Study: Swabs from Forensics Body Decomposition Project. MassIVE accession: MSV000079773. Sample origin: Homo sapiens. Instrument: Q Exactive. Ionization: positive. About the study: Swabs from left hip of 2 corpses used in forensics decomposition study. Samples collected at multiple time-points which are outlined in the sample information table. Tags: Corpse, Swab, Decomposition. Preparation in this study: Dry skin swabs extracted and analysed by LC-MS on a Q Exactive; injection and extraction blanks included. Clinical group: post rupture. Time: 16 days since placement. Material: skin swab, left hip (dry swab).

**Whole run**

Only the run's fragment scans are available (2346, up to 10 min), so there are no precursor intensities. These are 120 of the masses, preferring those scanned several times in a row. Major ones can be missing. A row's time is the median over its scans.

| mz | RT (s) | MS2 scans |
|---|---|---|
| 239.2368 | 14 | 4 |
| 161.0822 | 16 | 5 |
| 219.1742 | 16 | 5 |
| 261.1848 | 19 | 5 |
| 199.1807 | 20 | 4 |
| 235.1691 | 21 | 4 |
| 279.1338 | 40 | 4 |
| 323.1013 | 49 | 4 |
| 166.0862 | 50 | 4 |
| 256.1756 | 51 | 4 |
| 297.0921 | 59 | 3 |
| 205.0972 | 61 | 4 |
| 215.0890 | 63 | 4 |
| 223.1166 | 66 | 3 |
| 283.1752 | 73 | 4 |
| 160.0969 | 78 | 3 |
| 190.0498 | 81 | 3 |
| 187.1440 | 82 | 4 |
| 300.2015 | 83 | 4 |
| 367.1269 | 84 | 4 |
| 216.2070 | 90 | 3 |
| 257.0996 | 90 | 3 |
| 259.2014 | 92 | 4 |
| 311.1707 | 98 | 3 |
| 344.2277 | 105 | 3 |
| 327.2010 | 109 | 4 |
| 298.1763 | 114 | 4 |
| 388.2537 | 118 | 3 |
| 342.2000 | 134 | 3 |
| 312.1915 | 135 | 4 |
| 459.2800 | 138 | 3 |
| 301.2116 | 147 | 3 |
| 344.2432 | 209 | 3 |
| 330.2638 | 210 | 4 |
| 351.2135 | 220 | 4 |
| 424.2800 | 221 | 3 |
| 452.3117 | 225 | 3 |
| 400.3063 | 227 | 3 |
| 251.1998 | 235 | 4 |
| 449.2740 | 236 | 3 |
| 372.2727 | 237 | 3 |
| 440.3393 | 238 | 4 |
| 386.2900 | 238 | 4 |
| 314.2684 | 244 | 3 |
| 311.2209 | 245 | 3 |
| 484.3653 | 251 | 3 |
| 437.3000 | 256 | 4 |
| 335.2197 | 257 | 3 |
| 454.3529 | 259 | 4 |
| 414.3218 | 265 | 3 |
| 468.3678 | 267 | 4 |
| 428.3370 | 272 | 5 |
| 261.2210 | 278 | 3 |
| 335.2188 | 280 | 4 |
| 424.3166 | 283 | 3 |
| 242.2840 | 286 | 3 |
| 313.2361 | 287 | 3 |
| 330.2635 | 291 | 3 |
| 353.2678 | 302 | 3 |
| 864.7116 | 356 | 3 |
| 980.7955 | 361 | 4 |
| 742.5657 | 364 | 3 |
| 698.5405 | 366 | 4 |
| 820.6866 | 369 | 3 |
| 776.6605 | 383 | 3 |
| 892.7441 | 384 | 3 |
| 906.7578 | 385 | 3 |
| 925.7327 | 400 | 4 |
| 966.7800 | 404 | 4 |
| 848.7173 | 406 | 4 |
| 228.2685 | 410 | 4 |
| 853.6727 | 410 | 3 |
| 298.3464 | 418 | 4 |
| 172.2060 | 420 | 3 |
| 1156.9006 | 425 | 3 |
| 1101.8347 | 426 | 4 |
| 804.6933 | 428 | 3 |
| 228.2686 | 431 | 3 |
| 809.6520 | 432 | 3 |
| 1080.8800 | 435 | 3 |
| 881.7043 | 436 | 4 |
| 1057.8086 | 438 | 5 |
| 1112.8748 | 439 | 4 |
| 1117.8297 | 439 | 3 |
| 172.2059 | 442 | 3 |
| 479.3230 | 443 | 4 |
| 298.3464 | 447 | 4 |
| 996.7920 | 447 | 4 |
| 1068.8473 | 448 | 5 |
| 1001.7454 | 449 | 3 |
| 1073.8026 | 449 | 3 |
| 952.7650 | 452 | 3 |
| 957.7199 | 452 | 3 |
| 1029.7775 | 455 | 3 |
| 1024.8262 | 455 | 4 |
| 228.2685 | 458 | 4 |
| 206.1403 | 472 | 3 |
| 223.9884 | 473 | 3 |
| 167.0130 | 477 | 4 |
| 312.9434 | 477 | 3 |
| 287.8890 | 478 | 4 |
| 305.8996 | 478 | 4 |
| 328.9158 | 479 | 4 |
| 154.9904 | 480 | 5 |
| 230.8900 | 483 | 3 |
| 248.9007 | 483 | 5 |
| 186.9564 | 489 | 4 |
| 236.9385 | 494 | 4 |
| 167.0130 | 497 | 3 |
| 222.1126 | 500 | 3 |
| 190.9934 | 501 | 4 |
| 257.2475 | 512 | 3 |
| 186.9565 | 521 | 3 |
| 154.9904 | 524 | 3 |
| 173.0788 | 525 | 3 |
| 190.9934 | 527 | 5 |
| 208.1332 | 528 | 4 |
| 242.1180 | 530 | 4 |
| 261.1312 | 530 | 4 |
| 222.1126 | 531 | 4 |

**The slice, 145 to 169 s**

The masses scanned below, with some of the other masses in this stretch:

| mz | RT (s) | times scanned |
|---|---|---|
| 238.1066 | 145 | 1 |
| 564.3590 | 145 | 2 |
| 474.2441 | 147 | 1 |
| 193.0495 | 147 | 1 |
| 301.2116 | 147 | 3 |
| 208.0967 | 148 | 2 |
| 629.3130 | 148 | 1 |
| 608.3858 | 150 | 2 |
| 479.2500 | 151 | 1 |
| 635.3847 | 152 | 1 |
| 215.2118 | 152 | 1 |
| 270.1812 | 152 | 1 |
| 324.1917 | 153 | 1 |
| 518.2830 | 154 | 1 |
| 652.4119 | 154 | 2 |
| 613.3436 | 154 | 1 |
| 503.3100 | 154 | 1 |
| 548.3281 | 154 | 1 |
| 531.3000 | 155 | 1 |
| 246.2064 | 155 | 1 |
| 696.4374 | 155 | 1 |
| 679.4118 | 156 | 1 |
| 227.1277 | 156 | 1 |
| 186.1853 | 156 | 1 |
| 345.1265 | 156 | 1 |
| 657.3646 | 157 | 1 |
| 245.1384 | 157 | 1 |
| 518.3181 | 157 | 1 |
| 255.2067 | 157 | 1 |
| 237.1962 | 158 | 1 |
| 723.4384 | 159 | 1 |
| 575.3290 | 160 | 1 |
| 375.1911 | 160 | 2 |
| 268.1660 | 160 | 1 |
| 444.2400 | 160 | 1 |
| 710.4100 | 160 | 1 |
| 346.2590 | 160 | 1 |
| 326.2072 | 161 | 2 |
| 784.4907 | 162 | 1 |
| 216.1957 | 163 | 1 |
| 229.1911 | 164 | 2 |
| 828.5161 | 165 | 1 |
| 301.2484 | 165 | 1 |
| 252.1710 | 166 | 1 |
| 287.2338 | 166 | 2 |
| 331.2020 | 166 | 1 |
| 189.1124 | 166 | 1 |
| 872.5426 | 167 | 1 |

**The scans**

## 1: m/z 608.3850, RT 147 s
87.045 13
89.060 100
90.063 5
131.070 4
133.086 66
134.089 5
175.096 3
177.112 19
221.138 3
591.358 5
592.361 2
C26H54O14, seen as [M+NH4]+. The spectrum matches HO-PEG13-OH, OCCOCCOCCOCCOCCOCCOCCOCCOCCOCCOCCOCCOCCO (MSI level 2).
Fragment ions:
m/z 87.045 C4H7O2+
m/z 89.060 C4H9O2+ from *CCOCCO
m/z 133.086 C6H13O3+ from *CCOCCOCCO
m/z 177.112 C8H17O4+ from *CCOCCOCCOCCO
m/z 221.138 C10H21O5+ from *CCOCCOCCOCCOCCO

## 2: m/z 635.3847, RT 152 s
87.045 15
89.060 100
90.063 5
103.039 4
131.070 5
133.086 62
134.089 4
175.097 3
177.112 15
Likely HO-PEG14-OH, OCCOCCOCCOCCOCCOCCOCCOCCOCCOCCOCCOCCOCCOCCO (C28H58O15, [M+H]+). (p = 0.83).
Chance of each structure for C28H58O15 [M+H]+:
HO-PEG14-OH, OCCOCCOCCOCCOCCOCCOCCOCCOCCOCCOCCOCCOCCOCCO 0.83
not listed 0.17
Fragment ions:
m/z 87.045 C4H7O2+
m/z 89.060 C4H9O2+ from *CCOCCO
m/z 131.070 C6H11O3+
m/z 133.086 C6H13O3+ from *CCOCCOCCO
m/z 177.112 C8H17O4+ from *CCOCCOCCOCCO

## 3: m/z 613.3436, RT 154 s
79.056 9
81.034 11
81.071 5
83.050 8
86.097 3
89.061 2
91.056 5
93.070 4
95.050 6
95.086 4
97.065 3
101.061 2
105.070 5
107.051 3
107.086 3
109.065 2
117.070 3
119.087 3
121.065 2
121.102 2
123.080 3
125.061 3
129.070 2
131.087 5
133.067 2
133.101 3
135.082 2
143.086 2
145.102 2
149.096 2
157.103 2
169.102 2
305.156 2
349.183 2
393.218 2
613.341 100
Appears at about the same time as scan 1, and the two masses fit one molecule, C26H54O14, as [M+NH4]+ there and [M+Na]+ here. Going by this scan only: By mass alone: 169.102 C13H13+, 145.102 C11H13+, 143.086 C11H11+, 133.101 C10H13+, 129.070 C10H9+, 121.102 C9H13+, 121.065 C8H9O+, 117.070 C9H9+, 109.065 C7H9O+, 107.086 C8H11+, 105.070 C8H9+, 97.065 C6H9O+, 95.086 C7H11+, 95.050 C6H7O+, 93.070 C7H9+, 86.097 C5H12N+, 83.050 C5H7O+, 81.071 C6H9+, 81.034 C5H5O+. Commonly read as 86.097 (leucine or isoleucine immonium), though other structures fit. Formula: undetermined. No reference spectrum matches.

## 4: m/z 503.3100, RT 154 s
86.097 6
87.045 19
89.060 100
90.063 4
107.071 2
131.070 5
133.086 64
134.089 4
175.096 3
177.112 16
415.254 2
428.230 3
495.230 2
By mass alone: 89.060 C4H9O2+, 87.045 C4H7O2+, 86.097 C5H12N+. Commonly read as 89.060 (polyethylene glycol unit), though other structures fit. Tentative formulas, best first: C28H43N2O6+ 0.28. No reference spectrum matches.

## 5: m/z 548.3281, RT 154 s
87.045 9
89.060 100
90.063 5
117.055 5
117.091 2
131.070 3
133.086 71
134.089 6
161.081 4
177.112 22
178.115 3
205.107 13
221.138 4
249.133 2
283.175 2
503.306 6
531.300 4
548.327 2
Ion C23H50NO13+, likely [M+NH4]+ of C23H46O13; structure open. (p = 0.99). Class: Carboxylic acids and derivatives.
Chance of each structure for C23H46O13 [M+NH4]+:
O=C(O)CCOCCOCCOCCOCCOCCOCCOCCOCCOCCOCCO 0.20
COC(=O)COCCOCCOCCOCCOCCOCCOCCOCCOCCOCCO 0.12
O=COCCOCCOCCOCCOCCOCCOCCOCCOCCOCCOCCO (in silico) 0.11
not listed 0.57
Fragment ions:
m/z 87.045 C4H7O2+
m/z 89.060 C4H9O2+
m/z 117.055 C5H9O3+
m/z 133.086 C6H13O3+
m/z 177.112 C8H17O4+
m/z 205.107 C9H17O5+
m/z 503.306 C22H47O12+ loss of CH3NO
m/z 531.300 C23H47O13+ loss of NH3
m/z 548.327 C23H50NO13+ (precursor)

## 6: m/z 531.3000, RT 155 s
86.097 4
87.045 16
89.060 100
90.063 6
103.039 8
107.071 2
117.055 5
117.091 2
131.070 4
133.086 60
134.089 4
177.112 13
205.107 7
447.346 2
Appears at about the same time as scan 5, and the two masses fit one molecule, C23H46O13, as [M+NH4]+ there and [M+H]+ here. The ion is then C23H47O13+.
Fragment ions:
m/z 87.045 C4H7O2+
m/z 89.060 C4H9O2+
m/z 103.039 C4H7O3+
m/z 117.055 C5H9O3+
m/z 131.070 C6H11O3+
m/z 133.086 C6H13O3+
m/z 177.112 C8H17O4+
m/z 205.107 C9H17O5+

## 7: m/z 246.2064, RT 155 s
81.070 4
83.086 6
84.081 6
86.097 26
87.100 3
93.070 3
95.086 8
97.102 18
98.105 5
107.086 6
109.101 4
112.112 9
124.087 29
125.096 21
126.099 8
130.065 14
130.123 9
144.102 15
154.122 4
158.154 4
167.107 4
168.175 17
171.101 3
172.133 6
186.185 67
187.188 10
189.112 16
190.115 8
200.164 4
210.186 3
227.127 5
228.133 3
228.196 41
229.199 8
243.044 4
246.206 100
Ion C13H28NO3+, likely [M+H]+ of C13H27NO3; structure open. (p = 0.94).
Fragment ions:
m/z 81.070 C6H9+
m/z 83.086 C6H11+ loss of C7H17NO3
m/z 84.081 C5H10N+ loss of C8H18O3
m/z 86.097 C5H12N+ loss of C8H16O3
m/z 93.070 C7H9+
m/z 95.086 C7H11+
m/z 97.102 C7H13+ loss of C6H15NO3
m/z 107.086 C8H11+
m/z 109.101 C8H13+
m/z 112.112 C7H14N+ loss of C6H14O3
m/z 125.096 C8H13O+
m/z 130.123 C7H16NO+ loss of C6H12O2
m/z 144.102 C7H14NO2+ loss of C6H14O
m/z 158.154 C9H20NO+ loss of C4H8O2
m/z 168.175 C11H22N+ loss of C2H6O3
m/z 172.133 C9H18NO2+ loss of C4H10O
m/z 186.185 C11H24NO+ loss of C2H4O2
m/z 200.164 C11H22NO2+ loss of C2H6O
m/z 210.186 C13H24NO+ loss of 2 H2O
m/z 228.196 C13H26NO2+ loss of H2O
m/z 246.206 C13H28NO3+ (precursor)

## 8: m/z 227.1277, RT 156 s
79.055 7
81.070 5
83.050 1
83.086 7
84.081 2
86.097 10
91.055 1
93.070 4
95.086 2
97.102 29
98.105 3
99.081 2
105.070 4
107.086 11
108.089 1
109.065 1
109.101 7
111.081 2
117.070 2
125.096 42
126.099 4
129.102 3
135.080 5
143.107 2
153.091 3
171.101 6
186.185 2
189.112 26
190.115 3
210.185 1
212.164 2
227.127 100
Neutral losses: C6H10O4 to 81.070. By mass alone: 109.101 C8H13+, 107.086 C8H11+, 105.070 C8H9+, 97.102 C7H13+, 93.070 C7H9+, 86.097 C5H12N+, 83.086 C6H11+, 81.070 C6H9+, 79.055 C6H7+. Commonly read as 86.097 (leucine or isoleucine immonium), though other structures fit. Formula: undetermined. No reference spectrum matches.

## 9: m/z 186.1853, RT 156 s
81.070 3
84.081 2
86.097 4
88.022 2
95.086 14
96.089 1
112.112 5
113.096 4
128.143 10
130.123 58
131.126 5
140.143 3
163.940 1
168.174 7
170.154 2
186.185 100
Ion C11H24NO+, likely [M+H]+ of C11H23NO; structure open. (p = 0.94).
Fragment ions:
m/z 81.070 C6H9+
m/z 86.097 C5H12N+ loss of C6H12O
m/z 95.086 C7H11+
m/z 112.112 C7H14N+ loss of C4H10O
m/z 113.096 C7H13O+ loss of C4H11N
m/z 128.143 C8H18N+ loss of C3H6O
m/z 130.123 C7H16NO+ loss of C4H8
m/z 140.143 C9H18N+ loss of C2H6O
m/z 168.174 C11H22N+ loss of H2O
m/z 186.185 C11H24NO+ (precursor)

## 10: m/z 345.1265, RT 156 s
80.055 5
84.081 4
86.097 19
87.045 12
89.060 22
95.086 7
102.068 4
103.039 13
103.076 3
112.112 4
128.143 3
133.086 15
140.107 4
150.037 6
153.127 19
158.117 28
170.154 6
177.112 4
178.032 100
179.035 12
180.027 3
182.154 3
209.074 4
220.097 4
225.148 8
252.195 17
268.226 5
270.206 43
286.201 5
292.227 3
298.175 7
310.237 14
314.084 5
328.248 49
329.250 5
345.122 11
Tentatively CNCCN1C(=O)C(O)C(c2ccc(O)cc2)Sc2ccccc21 (C18H20N2O3S, [M+H]+). (p = 0.69). Class: Benzothiazepines. A better scan would help confirm this.
Chance of each structure for C18H20N2O3S [M+H]+:
CNCCN1C(=O)C(O)C(c2ccc(O)cc2)Sc2ccccc21 0.69
not listed 0.31
Fragment ions:
m/z 86.097 C5H12N+
m/z 87.045 C4H7O2+
m/z 95.086 C7H11+
m/z 103.039 C4H7O3+
m/z 112.112 C7H14N+
m/z 140.107 C8H14NO+
m/z 150.037 C8H8NS+ loss of C10H13NO3
m/z 153.127 C10H17O+ loss of C8H4N2O2S
m/z 158.117 C8H16NO2+ loss of C10H5NOS
m/z 178.032 C9H8NOS+ loss of C9H13NO2
m/z 314.084 C17H16NO3S+ loss of CH5N

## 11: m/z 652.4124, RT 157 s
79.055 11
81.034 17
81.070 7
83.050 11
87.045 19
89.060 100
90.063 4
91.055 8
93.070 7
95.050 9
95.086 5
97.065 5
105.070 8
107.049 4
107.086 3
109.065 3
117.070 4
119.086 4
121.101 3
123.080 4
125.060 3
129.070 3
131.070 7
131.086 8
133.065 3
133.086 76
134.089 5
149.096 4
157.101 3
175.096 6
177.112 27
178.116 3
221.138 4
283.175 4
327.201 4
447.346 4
Elutes with scan 2, and together they fit one molecule, C28H58O15, as [M+H]+ there and [M+NH4]+ here. Likely HO-PEG14-OH, OCCOCCOCCOCCOCCOCCOCCOCCOCCOCCOCCOCCOCCOCCO or a close isomer (C28H58O15, [M+NH4]+). (p = 0.76). Class: Organooxygen compounds.
Chance of each structure for C28H58O15 [M+NH4]+:
HO-PEG14-OH, OCCOCCOCCOCCOCCOCCOCCOCCOCCOCCOCCOCCOCCOCCO 0.42
not listed 0.58
Fragment ions:
m/z 79.055 C6H7+
m/z 81.034 C5H5O+
m/z 81.070 C6H9+
m/z 83.050 C5H7O+
m/z 87.045 C4H7O2+
m/z 89.060 C4H9O2+
m/z 91.055 C7H7+
m/z 93.070 C7H9+
m/z 95.050 C6H7O+
m/z 95.086 C7H11+
m/z 97.065 C6H9O+
m/z 105.070 C8H9+
m/z 107.049 C7H7O+
m/z 117.070 C9H9+
m/z 131.070 C6H11O3+
m/z 131.086 C10H11+
m/z 133.086 C6H13O3+
m/z 175.096 C8H15O4+
m/z 177.112 C8H17O4+
m/z 221.138 C10H21O5+
m/z 283.175 C12H27O7+

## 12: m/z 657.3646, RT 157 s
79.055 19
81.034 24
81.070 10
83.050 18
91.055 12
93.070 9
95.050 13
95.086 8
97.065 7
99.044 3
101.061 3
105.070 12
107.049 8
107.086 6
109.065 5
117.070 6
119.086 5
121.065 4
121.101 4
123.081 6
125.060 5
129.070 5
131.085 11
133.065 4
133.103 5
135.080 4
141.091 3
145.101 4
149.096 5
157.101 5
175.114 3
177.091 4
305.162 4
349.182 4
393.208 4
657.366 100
Appears at about the same time as scan 2, and the two masses fit one molecule, C28H58O15, as [M+H]+ there and [M+Na]+ here. Likely HO-PEG14-OH, OCCOCCOCCOCCOCCOCCOCCOCCOCCOCCOCCOCCOCCOCCO (C28H58O15, [M+Na]+). (p = 0.79). Class: Organooxygen compounds. This ion alone may not settle the call.
Fragment ions:
m/z 79.055 C6H7+
m/z 81.034 C5H5O+
m/z 81.070 C6H9+
m/z 83.050 C5H7O+
m/z 91.055 C7H7+
m/z 93.070 C7H9+
m/z 95.050 C6H7O+
m/z 95.086 C7H11+
m/z 97.065 C6H9O+
m/z 99.044 C5H7O2+
m/z 105.070 C8H9+
m/z 107.049 C7H7O+
m/z 107.086 C8H11+
m/z 109.065 C7H9O+
m/z 117.070 C9H9+
m/z 119.086 C9H11+
m/z 121.065 C8H9O+
m/z 121.101 C9H13+
m/z 123.081 C8H11O+
m/z 125.060 C7H9O2+
m/z 129.070 C10H9+
m/z 131.085 C10H11+
m/z 133.065 C9H9O+
m/z 135.080 C9H11O+
m/z 141.091 C8H13O2+
m/z 145.101 C11H13+
m/z 149.096 C10H13O+
m/z 157.101 C12H13+
m/z 177.091 C11H13O2+
m/z 393.208 C16H34NaO9+
m/z 657.366 C28H58NaO15+ (precursor)

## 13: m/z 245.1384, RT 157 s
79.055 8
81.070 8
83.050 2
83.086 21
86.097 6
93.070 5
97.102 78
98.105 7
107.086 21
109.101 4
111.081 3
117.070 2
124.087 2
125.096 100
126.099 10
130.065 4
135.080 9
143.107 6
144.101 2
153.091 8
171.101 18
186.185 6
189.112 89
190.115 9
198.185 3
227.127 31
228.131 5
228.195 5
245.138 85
Ion formula C12H21O5+; adduct and structure open. (p = 0.99).
Fragment ions:
m/z 79.055 C6H7+ loss of C6H14O5
m/z 81.070 C6H9+ loss of C6H12O5
m/z 83.086 C6H11+ loss of C6H10O5
m/z 93.070 C7H9+ loss of C5H12O5
m/z 97.102 C7H13+ loss of C5H8O5
m/z 107.086 C8H11+ loss of C4H10O5
m/z 109.101 C8H13+ loss of C4H8O5
m/z 125.096 C8H13O+ loss of C4H8O4
m/z 135.080 C9H11O+
m/z 143.107 C8H15O2+ loss of C4H6O3
m/z 153.091 C9H13O2+ loss of C3H8O3
m/z 171.101 C9H15O3+ loss of C3H6O2
m/z 189.112 C9H17O4+ loss of C3H4O
m/z 227.127 C12H19O4+ loss of H2O
m/z 245.138 C12H21O5+ (precursor)

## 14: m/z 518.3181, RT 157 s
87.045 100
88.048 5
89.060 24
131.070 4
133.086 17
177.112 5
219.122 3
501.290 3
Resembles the [M+NH4]+ spectrum of undecaethylene glycol (OCCOCCOCCOCCOCCOCCOCCOCCOCCOCCOCCO, m/z 520.3328); the precursor differs by -H2. That gives C22H44O12 ([M+NH4]+). Likely change: two fewer hydrogens (one more ring or double bond). Treat the relationship as a lead only.
Fragment ions:
m/z 87.045 C4H7O2+
m/z 89.060 C4H9O2+
m/z 131.070 C6H11O3+
m/z 133.086 C6H13O3+
m/z 177.112 C8H17O4+
m/z 219.122 C10H19O5+
m/z 501.290 C22H45O12+ loss of NH3

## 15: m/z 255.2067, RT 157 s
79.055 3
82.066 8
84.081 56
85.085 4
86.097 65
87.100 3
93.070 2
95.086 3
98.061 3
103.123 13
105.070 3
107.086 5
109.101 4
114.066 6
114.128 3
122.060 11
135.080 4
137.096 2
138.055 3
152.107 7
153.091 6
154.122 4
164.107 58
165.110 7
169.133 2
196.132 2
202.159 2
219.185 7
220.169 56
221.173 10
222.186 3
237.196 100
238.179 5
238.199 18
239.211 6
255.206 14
Ion formula C14H27N2O2+; adduct and structure open. (p = 0.95).
Fragment ions:
m/z 82.066 C5H8N+ loss of C9H19NO2
m/z 84.081 C5H10N+ loss of C9H17NO2
m/z 86.097 C5H12N+ loss of C9H15NO2
m/z 103.123 C5H15N2+ loss of C9H12O2
m/z 107.086 C8H11+ loss of C6H16N2O2
m/z 122.060 C7H8NO+
m/z 135.080 C9H11O+
m/z 152.107 C9H14NO+ loss of C5H13NO
m/z 153.091 C9H13O2+ loss of C5H14N2
m/z 219.185 C14H23N2+ loss of 2 H2O
m/z 220.169 C14H22NO+ loss of H2O + NH3
m/z 237.196 C14H25N2O+ loss of H2O
m/z 255.206 C14H27N2O2+ (precursor)

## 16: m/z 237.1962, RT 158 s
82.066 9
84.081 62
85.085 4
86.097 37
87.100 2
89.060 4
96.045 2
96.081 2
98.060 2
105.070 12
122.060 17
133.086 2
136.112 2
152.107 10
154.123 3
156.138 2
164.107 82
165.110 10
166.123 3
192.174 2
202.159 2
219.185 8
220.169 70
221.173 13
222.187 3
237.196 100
Ion formula C14H25N2O+; adduct and structure open. (p = 0.96).
Fragment ions:
m/z 82.066 C5H8N+ loss of C9H17NO
m/z 84.081 C5H10N+ loss of C9H15NO
m/z 86.097 C5H12N+ loss of C9H13NO
m/z 105.070 C8H9+ loss of C6H16N2O
m/z 122.060 C7H8NO+ loss of C7H17N
m/z 152.107 C9H14NO+ loss of C5H11N
m/z 164.107 C10H14NO+ loss of C4H11N
m/z 219.185 C14H23N2+ loss of H2O
m/z 220.169 C14H22NO+ loss of NH3
m/z 237.196 C14H25N2O+ (precursor)

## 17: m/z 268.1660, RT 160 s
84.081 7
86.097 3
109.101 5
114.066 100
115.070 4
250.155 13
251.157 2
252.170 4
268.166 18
Tentative composition C13H22N3O3+. (p = 0.51).
Fragment ions:
m/z 84.081 C5H10N+ loss of C8H12N2O3
m/z 109.101 C8H13+ loss of C5H9N3O3
m/z 114.066 C4H8N3O+ loss of C9H14O2
m/z 250.155 C13H20N3O2+ loss of H2O
m/z 268.166 C13H22N3O3+ (precursor)

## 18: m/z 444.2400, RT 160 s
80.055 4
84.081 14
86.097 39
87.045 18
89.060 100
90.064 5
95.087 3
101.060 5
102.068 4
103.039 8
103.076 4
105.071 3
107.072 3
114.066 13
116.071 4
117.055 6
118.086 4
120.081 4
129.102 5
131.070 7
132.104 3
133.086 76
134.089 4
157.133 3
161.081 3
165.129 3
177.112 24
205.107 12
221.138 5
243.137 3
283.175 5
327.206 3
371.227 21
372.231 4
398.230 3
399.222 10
Tentative composition C18H38NO11+. (p = 0.56).
Fragment ions:
m/z 87.045 C4H7O2+
m/z 89.060 C4H9O2+
m/z 101.060 C5H9O2+
m/z 103.039 C4H7O3+
m/z 117.055 C5H9O3+
m/z 131.070 C6H11O3+
m/z 133.086 C6H13O3+
m/z 177.112 C8H17O4+
m/z 205.107 C9H17O5+
m/z 221.138 C10H21O5+
m/z 283.175 C12H27O7+ loss of C6H11NO4
m/z 371.227 C16H35O9+ loss of C2H3NO2
m/z 399.222 C17H35O10+ loss of CH3NO

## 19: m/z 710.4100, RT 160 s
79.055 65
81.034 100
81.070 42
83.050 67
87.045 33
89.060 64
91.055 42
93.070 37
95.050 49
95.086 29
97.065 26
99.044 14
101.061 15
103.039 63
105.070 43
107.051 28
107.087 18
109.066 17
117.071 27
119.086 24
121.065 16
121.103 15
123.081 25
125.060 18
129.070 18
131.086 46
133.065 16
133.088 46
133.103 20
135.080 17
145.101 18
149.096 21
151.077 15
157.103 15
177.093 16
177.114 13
Tentative composition C37H60NO12+. (p = 0.69).
Fragment ions:
m/z 79.055 C6H7+
m/z 81.034 C5H5O+
m/z 81.070 C6H9+
m/z 83.050 C5H7O+
m/z 87.045 C4H7O2+
m/z 89.060 C4H9O2+
m/z 91.055 C7H7+
m/z 93.070 C7H9+
m/z 95.050 C6H7O+
m/z 95.086 C7H11+
m/z 97.065 C6H9O+
m/z 99.044 C5H7O2+
m/z 103.039 C4H7O3+
m/z 105.070 C8H9+
m/z 119.086 C9H11+
m/z 121.065 C8H9O+
m/z 123.081 C8H11O+
m/z 125.060 C7H9O2+
m/z 129.070 C10H9+
m/z 131.086 C10H11+
m/z 133.065 C9H9O+
m/z 135.080 C9H11O+
m/z 145.101 C11H13+
m/z 149.096 C10H13O+
m/z 177.114 C11H15NO+•

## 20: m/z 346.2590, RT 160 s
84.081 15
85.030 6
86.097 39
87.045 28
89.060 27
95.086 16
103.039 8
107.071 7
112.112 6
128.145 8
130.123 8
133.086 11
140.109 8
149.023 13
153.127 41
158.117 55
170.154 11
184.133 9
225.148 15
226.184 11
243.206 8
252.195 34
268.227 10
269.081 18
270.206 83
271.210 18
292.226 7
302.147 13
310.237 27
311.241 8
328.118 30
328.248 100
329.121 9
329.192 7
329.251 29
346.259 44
Ion C18H36NO5+, likely [M+H]+ of C18H35NO5; structure open. (p = 0.89).
Chance of each structure for C18H35NO5 [M+H]+:
CC1CCCC(C)(O)CCCN(C)C(C)C(O)C(C)(O)COC1=O 0.06
CC1CNC(C)C(O)C(C)(O)COC(=O)C(C)CCCC(C)(O)C1 0.03
CCC1OC(=O)C(C)CCCC(C)(O)CCCNC(C)C(O)C1O 0.03
not listed 0.88
Fragment ions:
m/z 84.081 C5H10N+
m/z 86.097 C5H12N+
m/z 87.045 C4H7O2+
m/z 95.086 C7H11+
m/z 103.039 C4H7O3+
m/z 107.071 C4H11O3+
m/z 112.112 C7H14N+
m/z 130.123 C7H16NO+
m/z 153.127 C10H17O+ loss of C8H19NO4
m/z 158.117 C8H16NO2+ loss of C10H20O3
m/z 170.154 C10H20NO+ loss of C8H16O4
m/z 184.133 C10H18NO2+ loss of C8H18O3
m/z 252.195 C15H26NO2+
m/z 268.227 C16H30NO2+ loss of C2H6O3
m/z 270.206 C15H28NO3+ loss of C3H8O2
m/z 292.226 C18H30NO2+ loss of 3 H2O
m/z 310.237 C18H32NO3+ loss of 2 H2O
m/z 328.248 C18H34NO4+ loss of H2O
m/z 346.259 C18H36NO5+ (precursor)

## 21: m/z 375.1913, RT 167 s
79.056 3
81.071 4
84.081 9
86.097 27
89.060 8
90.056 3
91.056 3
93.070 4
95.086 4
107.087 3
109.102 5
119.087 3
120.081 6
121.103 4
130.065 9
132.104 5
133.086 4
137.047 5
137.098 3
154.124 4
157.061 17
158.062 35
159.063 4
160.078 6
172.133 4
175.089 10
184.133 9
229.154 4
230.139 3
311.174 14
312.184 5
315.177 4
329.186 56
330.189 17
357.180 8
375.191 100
Ion C20H27N2O5+, likely [M+H]+ of C20H26N2O5; structure open. (p = 0.92).
Fragment ions:
m/z 84.081 C5H10N+
m/z 86.097 C5H12N+
m/z 93.070 C7H9+
m/z 95.086 C7H11+
m/z 109.102 C8H13+
m/z 120.081 C8H10N+
m/z 130.065 C9H8N+
m/z 157.061 C6H9N2O3+
m/z 172.133 C9H18NO2+
m/z 184.133 C10H18NO2+ loss of C10H9NO3
m/z 229.154 C11H21N2O3+ loss of C9H6O2
m/z 230.139 C11H20NO4+ loss of C9H7NO
m/z 311.174 C19H23N2O2+ loss of CH2O2 + H2O
m/z 329.186 C19H25N2O3+ loss of CH2O2
m/z 357.180 C20H25N2O4+ loss of H2O
m/z 375.191 C20H27N2O5+ (precursor)

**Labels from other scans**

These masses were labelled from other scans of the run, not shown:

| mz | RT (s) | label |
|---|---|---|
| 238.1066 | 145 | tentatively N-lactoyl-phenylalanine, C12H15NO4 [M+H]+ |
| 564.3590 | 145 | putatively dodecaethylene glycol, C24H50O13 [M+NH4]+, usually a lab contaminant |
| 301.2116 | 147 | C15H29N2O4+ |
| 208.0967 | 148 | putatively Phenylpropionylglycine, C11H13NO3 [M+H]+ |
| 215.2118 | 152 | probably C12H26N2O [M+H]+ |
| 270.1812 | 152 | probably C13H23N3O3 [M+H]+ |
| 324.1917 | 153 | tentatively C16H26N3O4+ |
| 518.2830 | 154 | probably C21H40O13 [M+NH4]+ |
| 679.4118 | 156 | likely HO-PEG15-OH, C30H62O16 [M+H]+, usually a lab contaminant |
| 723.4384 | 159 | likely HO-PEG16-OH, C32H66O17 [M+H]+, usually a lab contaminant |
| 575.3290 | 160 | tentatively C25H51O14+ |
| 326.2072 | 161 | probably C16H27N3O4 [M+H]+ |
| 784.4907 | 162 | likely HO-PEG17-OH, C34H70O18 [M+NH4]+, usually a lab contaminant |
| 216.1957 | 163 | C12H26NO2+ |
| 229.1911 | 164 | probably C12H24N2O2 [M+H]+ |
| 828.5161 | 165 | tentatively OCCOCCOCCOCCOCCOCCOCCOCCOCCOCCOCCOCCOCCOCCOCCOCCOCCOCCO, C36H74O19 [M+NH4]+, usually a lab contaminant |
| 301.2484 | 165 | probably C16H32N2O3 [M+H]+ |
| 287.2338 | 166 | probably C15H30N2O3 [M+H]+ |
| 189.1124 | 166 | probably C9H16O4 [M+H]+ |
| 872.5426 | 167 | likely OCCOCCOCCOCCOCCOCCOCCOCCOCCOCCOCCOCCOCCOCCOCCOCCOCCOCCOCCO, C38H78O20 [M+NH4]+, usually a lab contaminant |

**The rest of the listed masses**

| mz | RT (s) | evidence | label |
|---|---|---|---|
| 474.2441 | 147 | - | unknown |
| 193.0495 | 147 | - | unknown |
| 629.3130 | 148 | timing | probably [M+K]+ of the molecule that gives 608.3858 (putatively HO-PEG13-OH), usually a lab contaminant |
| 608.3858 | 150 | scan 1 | putatively HO-PEG13-OH, C26H54O14 [M+NH4]+, usually a lab contaminant |
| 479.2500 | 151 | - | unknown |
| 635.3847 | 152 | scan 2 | likely HO-PEG14-OH, C28H58O15 [M+H]+, usually a lab contaminant |
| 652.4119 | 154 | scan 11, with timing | probably [M+NH4]+ of the molecule that gives 635.3847 (likely HO-PEG14-OH), usually a lab contaminant |
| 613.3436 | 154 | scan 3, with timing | probably [M+Na]+ of the molecule that gives 608.3858 (putatively HO-PEG13-OH), usually a lab contaminant |
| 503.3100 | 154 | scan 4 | unknown |
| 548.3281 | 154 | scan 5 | probably C23H46O13 [M+NH4]+, in a PEG-type series, so probably a contaminant |
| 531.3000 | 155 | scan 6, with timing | probably [M+H]+ of the molecule that gives 548.3281 (C23H46O13), in a PEG-type series, so probably a contaminant |
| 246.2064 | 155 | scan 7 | probably C13H27NO3 [M+H]+ |
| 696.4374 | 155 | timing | probably [M+NH4]+ of the molecule that gives 679.4118 (likely HO-PEG15-OH), usually a lab contaminant |
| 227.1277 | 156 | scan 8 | unknown |
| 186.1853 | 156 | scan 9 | probably C11H23NO [M+H]+ |
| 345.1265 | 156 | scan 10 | tentatively CNCCN1C(=O)C(O)C(c2ccc(O)cc2)Sc2ccccc21, C18H20N2O3S [M+H]+ |
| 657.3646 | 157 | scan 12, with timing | probably [M+Na]+ of the molecule that gives 635.3847 (likely HO-PEG14-OH), usually a lab contaminant |
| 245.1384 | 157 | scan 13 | C12H21O5+ |
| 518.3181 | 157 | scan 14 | probably C22H44O12 [M+NH4]+, in a PEG-type series, so probably a contaminant |
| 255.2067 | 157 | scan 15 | C14H27N2O2+ |
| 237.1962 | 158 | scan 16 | C14H25N2O+ |
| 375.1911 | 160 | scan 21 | probably C20H26N2O5 [M+H]+ |
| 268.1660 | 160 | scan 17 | tentatively C13H22N3O3+ |
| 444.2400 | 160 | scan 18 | tentatively C18H38NO11+ |
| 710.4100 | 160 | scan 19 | tentatively C37H60NO12+ |
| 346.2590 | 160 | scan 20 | probably C18H35NO5 [M+H]+ |
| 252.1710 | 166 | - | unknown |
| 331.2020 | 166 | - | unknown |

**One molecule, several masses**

- At 150 s, 3 masses probably come from one molecule, putatively HO-PEG13-OH (C26H54O14), usually a lab contaminant: 608.3858 [M+NH4]+, 613.3436 [M+Na]+ and 629.3130 [M+K]+.
- At 152 s, 3 masses probably come from one molecule, likely HO-PEG14-OH (C28H58O15), usually a lab contaminant: 635.3847 [M+H]+, 657.3646 [M+Na]+ and 652.4119 [M+NH4]+.
- At 154 s, 2 masses probably come from one molecule, C23H46O13, in a PEG-type series, so probably a contaminant: 548.3281 [M+NH4]+ and 531.3000 [M+H]+.
- At 156 s, 2 masses probably come from one molecule, likely HO-PEG15-OH (C30H62O16), usually a lab contaminant: 679.4118 [M+H]+ and 696.4374 [M+NH4]+.